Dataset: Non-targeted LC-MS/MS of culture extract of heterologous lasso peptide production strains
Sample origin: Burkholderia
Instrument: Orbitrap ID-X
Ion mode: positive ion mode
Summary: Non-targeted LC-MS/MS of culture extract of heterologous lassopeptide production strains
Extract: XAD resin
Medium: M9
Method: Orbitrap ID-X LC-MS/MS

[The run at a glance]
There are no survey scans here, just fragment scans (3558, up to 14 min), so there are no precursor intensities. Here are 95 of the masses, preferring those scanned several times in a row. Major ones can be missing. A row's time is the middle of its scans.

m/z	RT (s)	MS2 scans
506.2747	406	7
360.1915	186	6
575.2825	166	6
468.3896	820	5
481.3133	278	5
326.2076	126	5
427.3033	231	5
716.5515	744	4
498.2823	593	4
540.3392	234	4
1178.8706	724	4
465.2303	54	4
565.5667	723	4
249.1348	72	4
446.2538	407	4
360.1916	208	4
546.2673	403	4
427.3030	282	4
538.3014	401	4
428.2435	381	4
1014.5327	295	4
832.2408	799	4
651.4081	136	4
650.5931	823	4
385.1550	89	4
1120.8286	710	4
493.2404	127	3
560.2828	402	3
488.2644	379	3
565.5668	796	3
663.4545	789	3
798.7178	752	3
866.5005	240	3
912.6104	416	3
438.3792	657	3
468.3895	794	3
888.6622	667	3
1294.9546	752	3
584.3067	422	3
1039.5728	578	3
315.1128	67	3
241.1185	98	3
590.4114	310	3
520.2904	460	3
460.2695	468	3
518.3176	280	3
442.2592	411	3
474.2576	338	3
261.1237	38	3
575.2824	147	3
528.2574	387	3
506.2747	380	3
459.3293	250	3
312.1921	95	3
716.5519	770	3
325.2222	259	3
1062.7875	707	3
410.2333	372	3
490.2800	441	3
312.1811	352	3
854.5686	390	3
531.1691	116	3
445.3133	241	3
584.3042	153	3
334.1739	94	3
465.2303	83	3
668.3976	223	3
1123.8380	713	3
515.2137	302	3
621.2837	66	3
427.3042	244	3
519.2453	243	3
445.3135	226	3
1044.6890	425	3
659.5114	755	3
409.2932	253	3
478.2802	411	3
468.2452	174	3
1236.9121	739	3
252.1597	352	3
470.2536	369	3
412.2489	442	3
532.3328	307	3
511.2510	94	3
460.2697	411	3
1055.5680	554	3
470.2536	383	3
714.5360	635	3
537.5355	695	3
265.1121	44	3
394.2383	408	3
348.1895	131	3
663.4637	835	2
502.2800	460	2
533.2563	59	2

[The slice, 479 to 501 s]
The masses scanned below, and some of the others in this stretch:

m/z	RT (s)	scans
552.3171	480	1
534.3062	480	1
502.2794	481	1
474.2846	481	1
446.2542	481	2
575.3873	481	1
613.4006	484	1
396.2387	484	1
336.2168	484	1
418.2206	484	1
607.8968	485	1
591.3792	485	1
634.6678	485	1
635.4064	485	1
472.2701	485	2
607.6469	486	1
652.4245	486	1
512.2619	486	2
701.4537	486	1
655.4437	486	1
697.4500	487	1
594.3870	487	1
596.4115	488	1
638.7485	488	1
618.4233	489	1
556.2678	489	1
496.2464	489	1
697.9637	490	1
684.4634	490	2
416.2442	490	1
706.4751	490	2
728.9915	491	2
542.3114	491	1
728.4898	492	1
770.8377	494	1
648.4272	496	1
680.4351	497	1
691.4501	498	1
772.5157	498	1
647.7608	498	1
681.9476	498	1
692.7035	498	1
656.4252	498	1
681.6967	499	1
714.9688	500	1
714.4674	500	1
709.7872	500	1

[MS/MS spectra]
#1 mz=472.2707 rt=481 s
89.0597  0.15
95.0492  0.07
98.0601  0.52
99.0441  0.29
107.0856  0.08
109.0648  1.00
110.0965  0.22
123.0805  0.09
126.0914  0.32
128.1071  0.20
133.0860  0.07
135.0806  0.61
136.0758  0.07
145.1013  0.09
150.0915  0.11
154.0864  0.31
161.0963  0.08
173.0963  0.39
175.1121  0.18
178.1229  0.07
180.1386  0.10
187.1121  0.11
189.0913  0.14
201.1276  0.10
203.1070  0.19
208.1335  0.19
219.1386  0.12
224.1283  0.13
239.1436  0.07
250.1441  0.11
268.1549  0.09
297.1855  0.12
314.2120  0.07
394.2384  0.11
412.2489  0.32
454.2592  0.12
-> The ion is C27H38NO6+. Confidence 1.00.
Fragment ions:
- 454.2592: C27H36NO5+ (loss of H2O)
- 412.2489: C25H34NO4+ (loss of C2H4O2)
- 394.2384: C25H32NO3+ (loss of C2H6O3)
- 314.2120: C20H28NO2+ (loss of C7H10O4)
- 297.1855: C20H25O2+ (loss of C7H13NO4)
- 268.1549: C14H22NO4+
- 250.1441: C14H20NO3+
- 239.1436: C17H19O+
- 224.1283: C12H18NO3+
- 219.1386: C14H19O2+
- 208.1335: C12H18NO2+
- 203.1070: C13H15O2+
- 201.1276: C14H17O+
- 189.0913: C12H13O2+
- 187.1121: C13H15O+
- 180.1386: C11H18NO+
- 178.1229: C11H16NO+
- 175.1121: C12H15O+
- 173.0963: C12H13O+
- 161.0963: C11H13O+
- 154.0864: C8H12NO2+
- 150.0915: C9H12NO+
- 145.1013: C11H13+
- 136.0758: C8H10NO+
- 135.0806: C9H11O+
- 128.1071: C7H14NO+
- 126.0914: C7H12NO+
- 123.0805: C8H11O+
- 110.0965: C7H12N+
- 109.0648: C7H9O+
- 107.0856: C8H11+
- 99.0441: C5H7O2+
- 98.0601: C5H8NO+
- 95.0492: C6H7O+

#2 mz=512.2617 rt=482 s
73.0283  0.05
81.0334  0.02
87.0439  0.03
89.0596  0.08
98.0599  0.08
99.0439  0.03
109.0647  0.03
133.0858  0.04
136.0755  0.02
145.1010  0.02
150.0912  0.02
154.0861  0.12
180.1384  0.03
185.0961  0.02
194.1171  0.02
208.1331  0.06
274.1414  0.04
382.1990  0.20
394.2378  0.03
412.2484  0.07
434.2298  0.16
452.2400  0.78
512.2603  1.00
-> C27H39NNaO7+; most likely C27H39NO7 as [M+Na]+. No structure assigned. Confidence 0.98.
Structure candidates for C27H39NO7 [M+Na]+, most likely first:
- C=C1CC2(CO2)C(O)C(C=CC(C)=CCC2OC(C)C(NC(=O)C=CC(C)OC(C)=O)CC2C)O1: 21%
- CC(=O)OC(C)C=CC(=O)NC1CCC(CC=C(C)C=CC2OC3(CC3)CC3(CO3)C2O)OC1C: 4%
- CC(=O)OC(C)C=CC(=O)NC1CC(C)C(C(O)C=C(C)C=CC2CC3(C=C(C)O2)CO3)OC1C (in silico): 3%
- CC(=O)OC(C)C=CC(=O)NC1CC(C)C(CC=C(C)C=CC2CC3(CO3)CC3(CO3)O2)OC1C (in silico): 3%
- other: 69%
Fragment ions:
- 512.2603: precursor
- 452.2400: C25H35NNaO5+ (loss of C2H4O2)
- 434.2298: C25H33NNaO4+ (loss of C2H6O3)
- 412.2484: C25H34NO4+ (loss of C2H5NaO3)
- 382.1990: C21H29NNaO4+ (loss of C6H10O3)
- 274.1414: C14H21NNaO3+
- 208.1331: C12H18NO2+
- 154.0861: C8H12NO2+
- 109.0647: C7H9O+
- 98.0599: C5H8NO+
- 73.0283: C3H5O2+

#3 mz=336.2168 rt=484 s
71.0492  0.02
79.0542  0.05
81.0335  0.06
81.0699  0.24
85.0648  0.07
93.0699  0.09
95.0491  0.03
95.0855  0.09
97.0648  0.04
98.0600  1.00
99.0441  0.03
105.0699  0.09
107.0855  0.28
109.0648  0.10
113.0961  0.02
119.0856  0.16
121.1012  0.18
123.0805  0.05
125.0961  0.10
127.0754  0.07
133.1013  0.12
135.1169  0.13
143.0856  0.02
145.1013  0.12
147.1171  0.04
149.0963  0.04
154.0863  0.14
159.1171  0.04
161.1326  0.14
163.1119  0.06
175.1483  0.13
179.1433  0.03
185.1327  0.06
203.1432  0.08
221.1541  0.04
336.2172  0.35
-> The ion is C19H30NO4+. Confidence 0.98.
Fragment ions:
- 336.2172: precursor
- 221.1541: C14H21O2+ (loss of C5H9NO2)
- 203.1432: C14H19O+ (loss of C5H11NO3)
- 185.1327: C14H17+ (loss of C5H13NO4)
- 175.1483: C13H19+ (loss of C6H11NO4)
- 163.1119: C11H15O+ (loss of C8H15NO3)
- 161.1326: C12H17+ (loss of C7H13NO4)
- 159.1171: C12H15+ (loss of C7H15NO4)
- 154.0863: C8H12NO2+ (loss of C11H18O2)
- 145.1013: C11H13+ (loss of C8H17NO4)
- 135.1169: C10H15+
- 127.0754: C7H11O2+
- 125.0961: C8H13O+
- 123.0805: C8H11O+
- 121.1012: C9H13+
- 119.0856: C9H11+
- 109.0648: C7H9O+
- 107.0855: C8H11+
- 105.0699: C8H9+
- 98.0600: C5H8NO+
- 97.0648: C6H9O+
- 95.0855: C7H11+
- 93.0699: C7H9+
- 85.0648: C5H9O+
- 81.0699: C6H9+
- 81.0335: C5H5O+
- 79.0542: C6H7+

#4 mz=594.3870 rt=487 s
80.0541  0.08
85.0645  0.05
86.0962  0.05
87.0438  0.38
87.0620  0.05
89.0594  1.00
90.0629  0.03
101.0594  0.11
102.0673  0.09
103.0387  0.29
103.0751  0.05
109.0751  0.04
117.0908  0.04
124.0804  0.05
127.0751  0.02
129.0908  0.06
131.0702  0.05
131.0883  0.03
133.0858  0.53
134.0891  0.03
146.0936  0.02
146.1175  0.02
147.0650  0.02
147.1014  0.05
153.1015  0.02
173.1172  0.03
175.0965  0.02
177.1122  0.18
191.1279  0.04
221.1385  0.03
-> Fragments with one fitting formula: 129.0908 C7H13O2+, 103.0751 C5H11O2+, 103.0387 C4H7O3+, 101.0594 C5H9O2+, 89.0594 C4H9O2+, 87.0438 C4H7O2+, 85.0645 C5H9O+. Commonly read as 89.0594 (polyethylene glycol unit), though other structures fit.

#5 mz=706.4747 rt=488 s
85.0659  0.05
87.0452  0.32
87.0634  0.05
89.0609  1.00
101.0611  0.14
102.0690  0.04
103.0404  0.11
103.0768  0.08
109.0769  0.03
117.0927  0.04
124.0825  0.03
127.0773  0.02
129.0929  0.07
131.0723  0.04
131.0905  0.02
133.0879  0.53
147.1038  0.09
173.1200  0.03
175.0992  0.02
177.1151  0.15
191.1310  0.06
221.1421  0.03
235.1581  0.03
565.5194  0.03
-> Tentative composition C36H68NO12+. This spectrum alone may not be enough to confirm it.

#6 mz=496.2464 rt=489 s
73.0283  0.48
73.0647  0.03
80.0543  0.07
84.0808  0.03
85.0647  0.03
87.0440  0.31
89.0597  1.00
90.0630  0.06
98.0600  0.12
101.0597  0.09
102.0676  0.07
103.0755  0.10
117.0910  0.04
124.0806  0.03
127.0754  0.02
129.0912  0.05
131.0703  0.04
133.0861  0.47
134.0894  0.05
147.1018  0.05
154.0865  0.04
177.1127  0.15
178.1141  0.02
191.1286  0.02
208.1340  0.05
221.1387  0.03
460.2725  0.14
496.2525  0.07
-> Fragments with one fitting formula: 147.1018 C7H15O3+, 103.0755 C5H11O2+, 101.0597 C5H9O2+, 98.0600 C5H8NO+, 89.0597 C4H9O2+, 87.0440 C4H7O2+, 73.0283 C3H5O2+. Commonly read as 89.0597 (polyethylene glycol unit), though other structures fit.

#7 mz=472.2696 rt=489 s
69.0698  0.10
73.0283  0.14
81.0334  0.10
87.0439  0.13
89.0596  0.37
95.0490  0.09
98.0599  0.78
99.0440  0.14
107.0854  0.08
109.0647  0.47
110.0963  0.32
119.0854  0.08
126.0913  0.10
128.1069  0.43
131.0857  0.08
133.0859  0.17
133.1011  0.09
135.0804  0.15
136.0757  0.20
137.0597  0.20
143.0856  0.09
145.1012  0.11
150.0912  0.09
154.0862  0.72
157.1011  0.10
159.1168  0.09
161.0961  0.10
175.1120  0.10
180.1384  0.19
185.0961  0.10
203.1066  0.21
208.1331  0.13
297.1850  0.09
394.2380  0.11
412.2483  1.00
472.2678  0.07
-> The ion is C27H38NO6+. Confidence 1.00.
Fragment ions:
- 472.2678: precursor
- 412.2483: C25H34NO4+ (loss of C2H4O2)
- 394.2380: C25H32NO3+ (loss of C2H6O3)
- 297.1850: C20H25O2+ (loss of C7H13NO4)
- 208.1331: C12H18NO2+
- 203.1066: C13H15O2+
- 185.0961: C13H13O+
- 180.1384: C11H18NO+
- 175.1120: C12H15O+
- 161.0961: C11H13O+
- 159.1168: C12H15+
- 157.1011: C12H13+
- 154.0862: C8H12NO2+
- 150.0912: C9H12NO+
- 145.1012: C11H13+
- 143.0856: C11H11+
- 137.0597: C8H9O2+
- 136.0757: C8H10NO+
- 135.0804: C9H11O+
- 131.0857: C10H11+
- 128.1069: C7H14NO+
- 126.0913: C7H12NO+
- 119.0854: C9H11+
- 110.0963: C7H12N+
- 109.0647: C7H9O+
- 107.0854: C8H11+
- 99.0440: C5H7O2+
- 98.0599: C5H8NO+
- 95.0490: C6H7O+
- 87.0439: C4H7O2+
- 81.0334: C5H5O+
- 73.0283: C3H5O2+
- 69.0698: C5H9+

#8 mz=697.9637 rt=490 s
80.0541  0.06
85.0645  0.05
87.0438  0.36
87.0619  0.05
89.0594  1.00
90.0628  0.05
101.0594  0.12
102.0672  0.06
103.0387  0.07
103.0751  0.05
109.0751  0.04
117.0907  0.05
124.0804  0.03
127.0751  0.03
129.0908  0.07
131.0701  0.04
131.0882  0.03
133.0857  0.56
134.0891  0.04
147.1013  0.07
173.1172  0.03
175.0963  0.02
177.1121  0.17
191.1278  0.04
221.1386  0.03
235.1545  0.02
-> Fragments with one fitting formula: 147.1013 C7H15O3+, 129.0908 C7H13O2+, 103.0751 C5H11O2+, 103.0387 C4H7O3+, 101.0594 C5H9O2+, 89.0594 C4H9O2+, 87.0438 C4H7O2+, 85.0645 C5H9O+. Commonly read as 89.0594 (polyethylene glycol unit), though other structures fit.

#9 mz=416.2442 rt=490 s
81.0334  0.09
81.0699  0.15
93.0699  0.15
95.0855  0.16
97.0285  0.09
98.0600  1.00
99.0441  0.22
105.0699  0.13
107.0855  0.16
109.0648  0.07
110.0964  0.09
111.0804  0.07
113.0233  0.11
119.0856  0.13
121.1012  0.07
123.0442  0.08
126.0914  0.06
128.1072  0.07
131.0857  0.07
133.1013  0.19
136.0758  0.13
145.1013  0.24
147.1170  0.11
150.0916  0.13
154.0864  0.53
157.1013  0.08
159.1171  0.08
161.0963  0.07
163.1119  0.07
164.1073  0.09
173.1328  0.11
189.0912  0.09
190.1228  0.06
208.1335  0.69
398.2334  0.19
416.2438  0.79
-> Tentative composition C24H34NO5+. Confidence 0.80.
Fragment ions:
- 416.2438: precursor
- 398.2334: C24H32NO4+ (loss of H2O)
- 208.1335: C12H18NO2+
- 190.1228: C12H16NO+
- 189.0912: C12H13O2+
- 173.1328: C13H17+
- 164.1073: C10H14NO+
- 163.1119: C11H15O+
- 161.0963: C11H13O+
- 159.1171: C12H15+
- 157.1013: C12H13+
- 154.0864: C8H12NO2+
- 150.0916: C9H12NO+
- 147.1170: C11H15+
- 145.1013: C11H13+
- 136.0758: C8H10NO+
- 131.0857: C10H11+
- 128.1072: C7H14NO+
- 126.0914: C7H12NO+
- 123.0442: C7H7O2+
- 121.1012: C9H13+
- 119.0856: C9H11+
- 113.0233: C5H5O3+
- 111.0804: C7H11O+
- 110.0964: C7H12N+
- 109.0648: C7H9O+
- 107.0855: C8H11+
- 105.0699: C8H9+
- 99.0441: C5H7O2+
- 98.0600: C5H8NO+
- 97.0285: C5H5O2+
- 95.0855: C7H11+
- 93.0699: C7H9+
- 81.0699: C6H9+
- 81.0334: C5H5O+

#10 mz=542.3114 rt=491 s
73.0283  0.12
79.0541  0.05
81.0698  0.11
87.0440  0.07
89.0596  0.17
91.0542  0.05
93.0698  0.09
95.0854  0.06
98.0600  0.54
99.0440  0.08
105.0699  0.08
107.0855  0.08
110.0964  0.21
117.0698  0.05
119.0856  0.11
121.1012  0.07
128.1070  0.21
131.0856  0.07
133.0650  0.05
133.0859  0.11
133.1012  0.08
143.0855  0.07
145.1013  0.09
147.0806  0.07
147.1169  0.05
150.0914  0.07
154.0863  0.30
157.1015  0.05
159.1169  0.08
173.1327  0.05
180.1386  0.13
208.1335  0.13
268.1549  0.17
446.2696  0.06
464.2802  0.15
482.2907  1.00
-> The ion is C31H44NO7+. Confidence 0.97.
Fragment ions:
- 482.2907: C29H40NO5+ (loss of C2H4O2)
- 464.2802: C29H38NO4+ (loss of C2H6O3)
- 446.2696: C29H36NO3+
- 268.1549: C14H22NO4+
- 208.1335: C12H18NO2+
- 180.1386: C11H18NO+
- 173.1327: C13H17+
- 159.1169: C12H15+
- 157.1015: C12H13+
- 154.0863: C8H12NO2+
- 150.0914: C9H12NO+
- 147.1169: C11H15+
- 147.0806: C10H11O+
- 145.1013: C11H13+
- 143.0855: C11H11+
- 133.0650: C9H9O+
- 131.0856: C10H11+
- 128.1070: C7H14NO+
- 121.1012: C9H13+
- 119.0856: C9H11+
- 117.0698: C9H9+
- 110.0964: C7H12N+
- 107.0855: C8H11+
- 105.0699: C8H9+
- 99.0440: C5H7O2+
- 98.0600: C5H8NO+
- 95.0854: C7H11+
- 93.0698: C7H9+
- 91.0542: C7H7+
- 87.0440: C4H7O2+
- 81.0698: C6H9+
- 79.0541: C6H7+
- 73.0283: C3H5O2+

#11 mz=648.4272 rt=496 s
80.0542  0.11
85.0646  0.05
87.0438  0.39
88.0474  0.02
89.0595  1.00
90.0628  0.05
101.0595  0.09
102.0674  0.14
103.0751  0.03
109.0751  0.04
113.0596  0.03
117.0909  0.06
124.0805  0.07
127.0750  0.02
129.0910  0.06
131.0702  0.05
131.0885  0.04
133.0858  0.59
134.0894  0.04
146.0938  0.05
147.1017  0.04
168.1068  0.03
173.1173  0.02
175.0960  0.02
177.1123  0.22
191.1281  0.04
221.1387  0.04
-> Tentative composition C30H63O14+. The selected precursor is its M+1 isotope peak. Confidence 0.71.

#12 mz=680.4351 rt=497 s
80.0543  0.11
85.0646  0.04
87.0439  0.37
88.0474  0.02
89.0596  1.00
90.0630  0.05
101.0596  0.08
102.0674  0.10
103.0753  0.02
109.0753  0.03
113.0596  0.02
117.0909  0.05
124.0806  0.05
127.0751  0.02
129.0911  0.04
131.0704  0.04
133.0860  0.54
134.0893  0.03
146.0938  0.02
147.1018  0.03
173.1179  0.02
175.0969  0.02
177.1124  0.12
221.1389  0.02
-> Tentative formulas, best first: C30H67NO13P+ 0.75. Under C30H67NO13P+: fragment formulas: 177.1124 C8H17O4+, 131.0704 C6H11O3+, 117.0909 C6H13O2+, 101.0596 C5H9O2+, 89.0596 C4H9O2+, 87.0439 C4H7O2+.

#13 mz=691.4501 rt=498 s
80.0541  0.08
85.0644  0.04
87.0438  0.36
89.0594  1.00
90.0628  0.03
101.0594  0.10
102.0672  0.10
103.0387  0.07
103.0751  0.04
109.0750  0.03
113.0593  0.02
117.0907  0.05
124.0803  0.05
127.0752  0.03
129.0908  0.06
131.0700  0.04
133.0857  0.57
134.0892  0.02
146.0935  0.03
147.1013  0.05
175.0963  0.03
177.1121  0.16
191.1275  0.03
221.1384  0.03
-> Tentative composition C32H67O15+. Confidence 0.72.
Fragment ions:
- 177.1121: C8H17O4+
- 147.1013: C7H15O3+
- 129.0908: C7H13O2+
- 117.0907: C6H13O2+
- 103.0387: C4H7O3+
- 101.0594: C5H9O2+
- 89.0594: C4H9O2+
- 87.0438: C4H7O2+

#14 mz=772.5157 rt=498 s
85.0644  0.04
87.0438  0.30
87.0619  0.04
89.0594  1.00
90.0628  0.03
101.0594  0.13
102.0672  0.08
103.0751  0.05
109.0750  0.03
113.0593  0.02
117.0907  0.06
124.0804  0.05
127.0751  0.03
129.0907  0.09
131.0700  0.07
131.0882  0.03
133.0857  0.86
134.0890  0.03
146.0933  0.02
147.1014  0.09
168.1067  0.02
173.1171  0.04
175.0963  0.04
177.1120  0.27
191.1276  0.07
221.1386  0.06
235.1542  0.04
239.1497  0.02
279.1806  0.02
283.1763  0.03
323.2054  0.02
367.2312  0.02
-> Fragments with one fitting formula: 147.1014 C7H15O3+, 131.0700 C6H11O3+, 129.0907 C7H13O2+, 117.0907 C6H13O2+, 101.0594 C5H9O2+, 89.0594 C4H9O2+, 87.0438 C4H7O2+. Commonly read as 89.0594 (polyethylene glycol unit), though other structures fit.

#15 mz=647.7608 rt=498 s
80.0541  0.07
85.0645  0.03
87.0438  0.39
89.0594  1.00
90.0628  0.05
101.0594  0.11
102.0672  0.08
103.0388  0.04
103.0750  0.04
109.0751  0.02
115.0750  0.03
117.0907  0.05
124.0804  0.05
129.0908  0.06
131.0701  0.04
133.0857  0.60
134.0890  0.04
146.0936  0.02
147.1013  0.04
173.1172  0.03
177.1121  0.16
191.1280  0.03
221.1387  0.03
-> Fragments with one fitting formula: 129.0908 C7H13O2+, 101.0594 C5H9O2+, 89.0594 C4H9O2+, 87.0438 C4H7O2+. Commonly read as 89.0594 (polyethylene glycol unit), though other structures fit.

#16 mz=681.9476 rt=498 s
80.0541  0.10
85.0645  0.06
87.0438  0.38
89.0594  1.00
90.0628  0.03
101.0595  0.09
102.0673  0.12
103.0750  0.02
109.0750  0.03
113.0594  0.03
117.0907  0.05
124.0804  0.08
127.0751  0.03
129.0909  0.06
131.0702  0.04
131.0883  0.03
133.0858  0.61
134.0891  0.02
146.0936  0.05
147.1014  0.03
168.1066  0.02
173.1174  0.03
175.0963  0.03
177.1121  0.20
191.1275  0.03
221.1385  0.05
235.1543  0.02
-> Fragments with one fitting formula: 129.0909 C7H13O2+, 117.0907 C6H13O2+, 101.0595 C5H9O2+, 89.0594 C4H9O2+, 87.0438 C4H7O2+, 85.0645 C5H9O+. Commonly read as 89.0594 (polyethylene glycol unit), though other structures fit.

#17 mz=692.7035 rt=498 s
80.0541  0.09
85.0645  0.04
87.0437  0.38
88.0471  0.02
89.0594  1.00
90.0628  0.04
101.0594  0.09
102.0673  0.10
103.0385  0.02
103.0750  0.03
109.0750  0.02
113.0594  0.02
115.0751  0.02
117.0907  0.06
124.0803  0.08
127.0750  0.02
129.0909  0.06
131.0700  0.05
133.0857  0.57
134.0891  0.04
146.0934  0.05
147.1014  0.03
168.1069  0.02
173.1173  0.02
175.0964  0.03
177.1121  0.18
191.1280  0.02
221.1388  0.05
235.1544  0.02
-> Fragments with one fitting formula: 129.0909 C7H13O2+, 117.0907 C6H13O2+, 101.0594 C5H9O2+, 89.0594 C4H9O2+, 87.0437 C4H7O2+. Commonly read as 89.0594 (polyethylene glycol unit), though other structures fit.

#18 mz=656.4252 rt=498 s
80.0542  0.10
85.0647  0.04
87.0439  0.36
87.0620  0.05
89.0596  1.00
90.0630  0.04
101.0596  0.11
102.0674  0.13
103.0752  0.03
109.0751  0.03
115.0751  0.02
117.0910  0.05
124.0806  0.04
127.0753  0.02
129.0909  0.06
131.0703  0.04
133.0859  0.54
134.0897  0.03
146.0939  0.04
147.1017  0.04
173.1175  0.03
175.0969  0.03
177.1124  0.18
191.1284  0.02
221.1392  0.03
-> Fragments with one fitting formula: 129.0909 C7H13O2+, 101.0596 C5H9O2+, 89.0596 C4H9O2+, 87.0439 C4H7O2+. Commonly read as 89.0596 (polyethylene glycol unit), though other structures fit.

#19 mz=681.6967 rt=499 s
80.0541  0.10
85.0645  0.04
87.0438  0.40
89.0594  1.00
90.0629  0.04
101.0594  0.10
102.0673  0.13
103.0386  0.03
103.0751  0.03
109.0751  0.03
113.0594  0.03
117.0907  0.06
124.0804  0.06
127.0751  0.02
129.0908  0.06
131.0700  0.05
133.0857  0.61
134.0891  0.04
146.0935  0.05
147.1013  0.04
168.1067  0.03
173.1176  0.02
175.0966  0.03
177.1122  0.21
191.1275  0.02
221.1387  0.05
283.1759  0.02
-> Fragments with one fitting formula: 131.0700 C6H11O3+, 129.0908 C7H13O2+, 117.0907 C6H13O2+, 101.0594 C5H9O2+, 89.0594 C4H9O2+, 87.0438 C4H7O2+. Commonly read as 89.0594 (polyethylene glycol unit), though other structures fit.

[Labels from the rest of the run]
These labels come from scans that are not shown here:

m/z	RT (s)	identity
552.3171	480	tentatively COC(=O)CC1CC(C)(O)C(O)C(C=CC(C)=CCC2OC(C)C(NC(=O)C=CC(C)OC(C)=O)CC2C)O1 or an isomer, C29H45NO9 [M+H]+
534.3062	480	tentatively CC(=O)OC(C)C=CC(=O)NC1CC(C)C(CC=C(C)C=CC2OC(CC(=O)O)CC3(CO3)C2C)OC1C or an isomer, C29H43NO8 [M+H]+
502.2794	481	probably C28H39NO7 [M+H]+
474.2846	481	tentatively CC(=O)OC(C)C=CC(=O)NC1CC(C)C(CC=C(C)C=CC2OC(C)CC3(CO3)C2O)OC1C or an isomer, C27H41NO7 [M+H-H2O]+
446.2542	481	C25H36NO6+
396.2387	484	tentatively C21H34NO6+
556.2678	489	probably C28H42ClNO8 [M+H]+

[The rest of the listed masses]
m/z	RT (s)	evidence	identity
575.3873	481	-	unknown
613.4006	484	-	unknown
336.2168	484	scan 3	C19H30NO4+
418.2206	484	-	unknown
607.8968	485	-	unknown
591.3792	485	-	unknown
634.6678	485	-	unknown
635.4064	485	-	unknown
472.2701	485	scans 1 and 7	C27H38NO6+
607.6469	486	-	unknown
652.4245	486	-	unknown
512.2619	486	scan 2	probably C27H39NO7 [M+Na]+
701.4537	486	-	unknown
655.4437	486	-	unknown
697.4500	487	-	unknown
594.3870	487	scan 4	unknown
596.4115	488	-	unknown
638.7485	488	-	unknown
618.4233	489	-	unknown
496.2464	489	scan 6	unknown
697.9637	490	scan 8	unknown
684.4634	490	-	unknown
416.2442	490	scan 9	tentatively C24H34NO5+
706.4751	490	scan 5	tentatively C36H68NO12+
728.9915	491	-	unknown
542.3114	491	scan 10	C31H44NO7+
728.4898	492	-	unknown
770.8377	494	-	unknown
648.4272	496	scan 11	perhaps an isotope peak of C30H63O14+
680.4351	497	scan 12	unknown
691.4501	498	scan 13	tentatively C32H67O15+
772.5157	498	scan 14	unknown
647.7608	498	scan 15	unknown
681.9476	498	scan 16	unknown
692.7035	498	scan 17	unknown
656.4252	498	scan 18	unknown
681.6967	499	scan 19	unknown
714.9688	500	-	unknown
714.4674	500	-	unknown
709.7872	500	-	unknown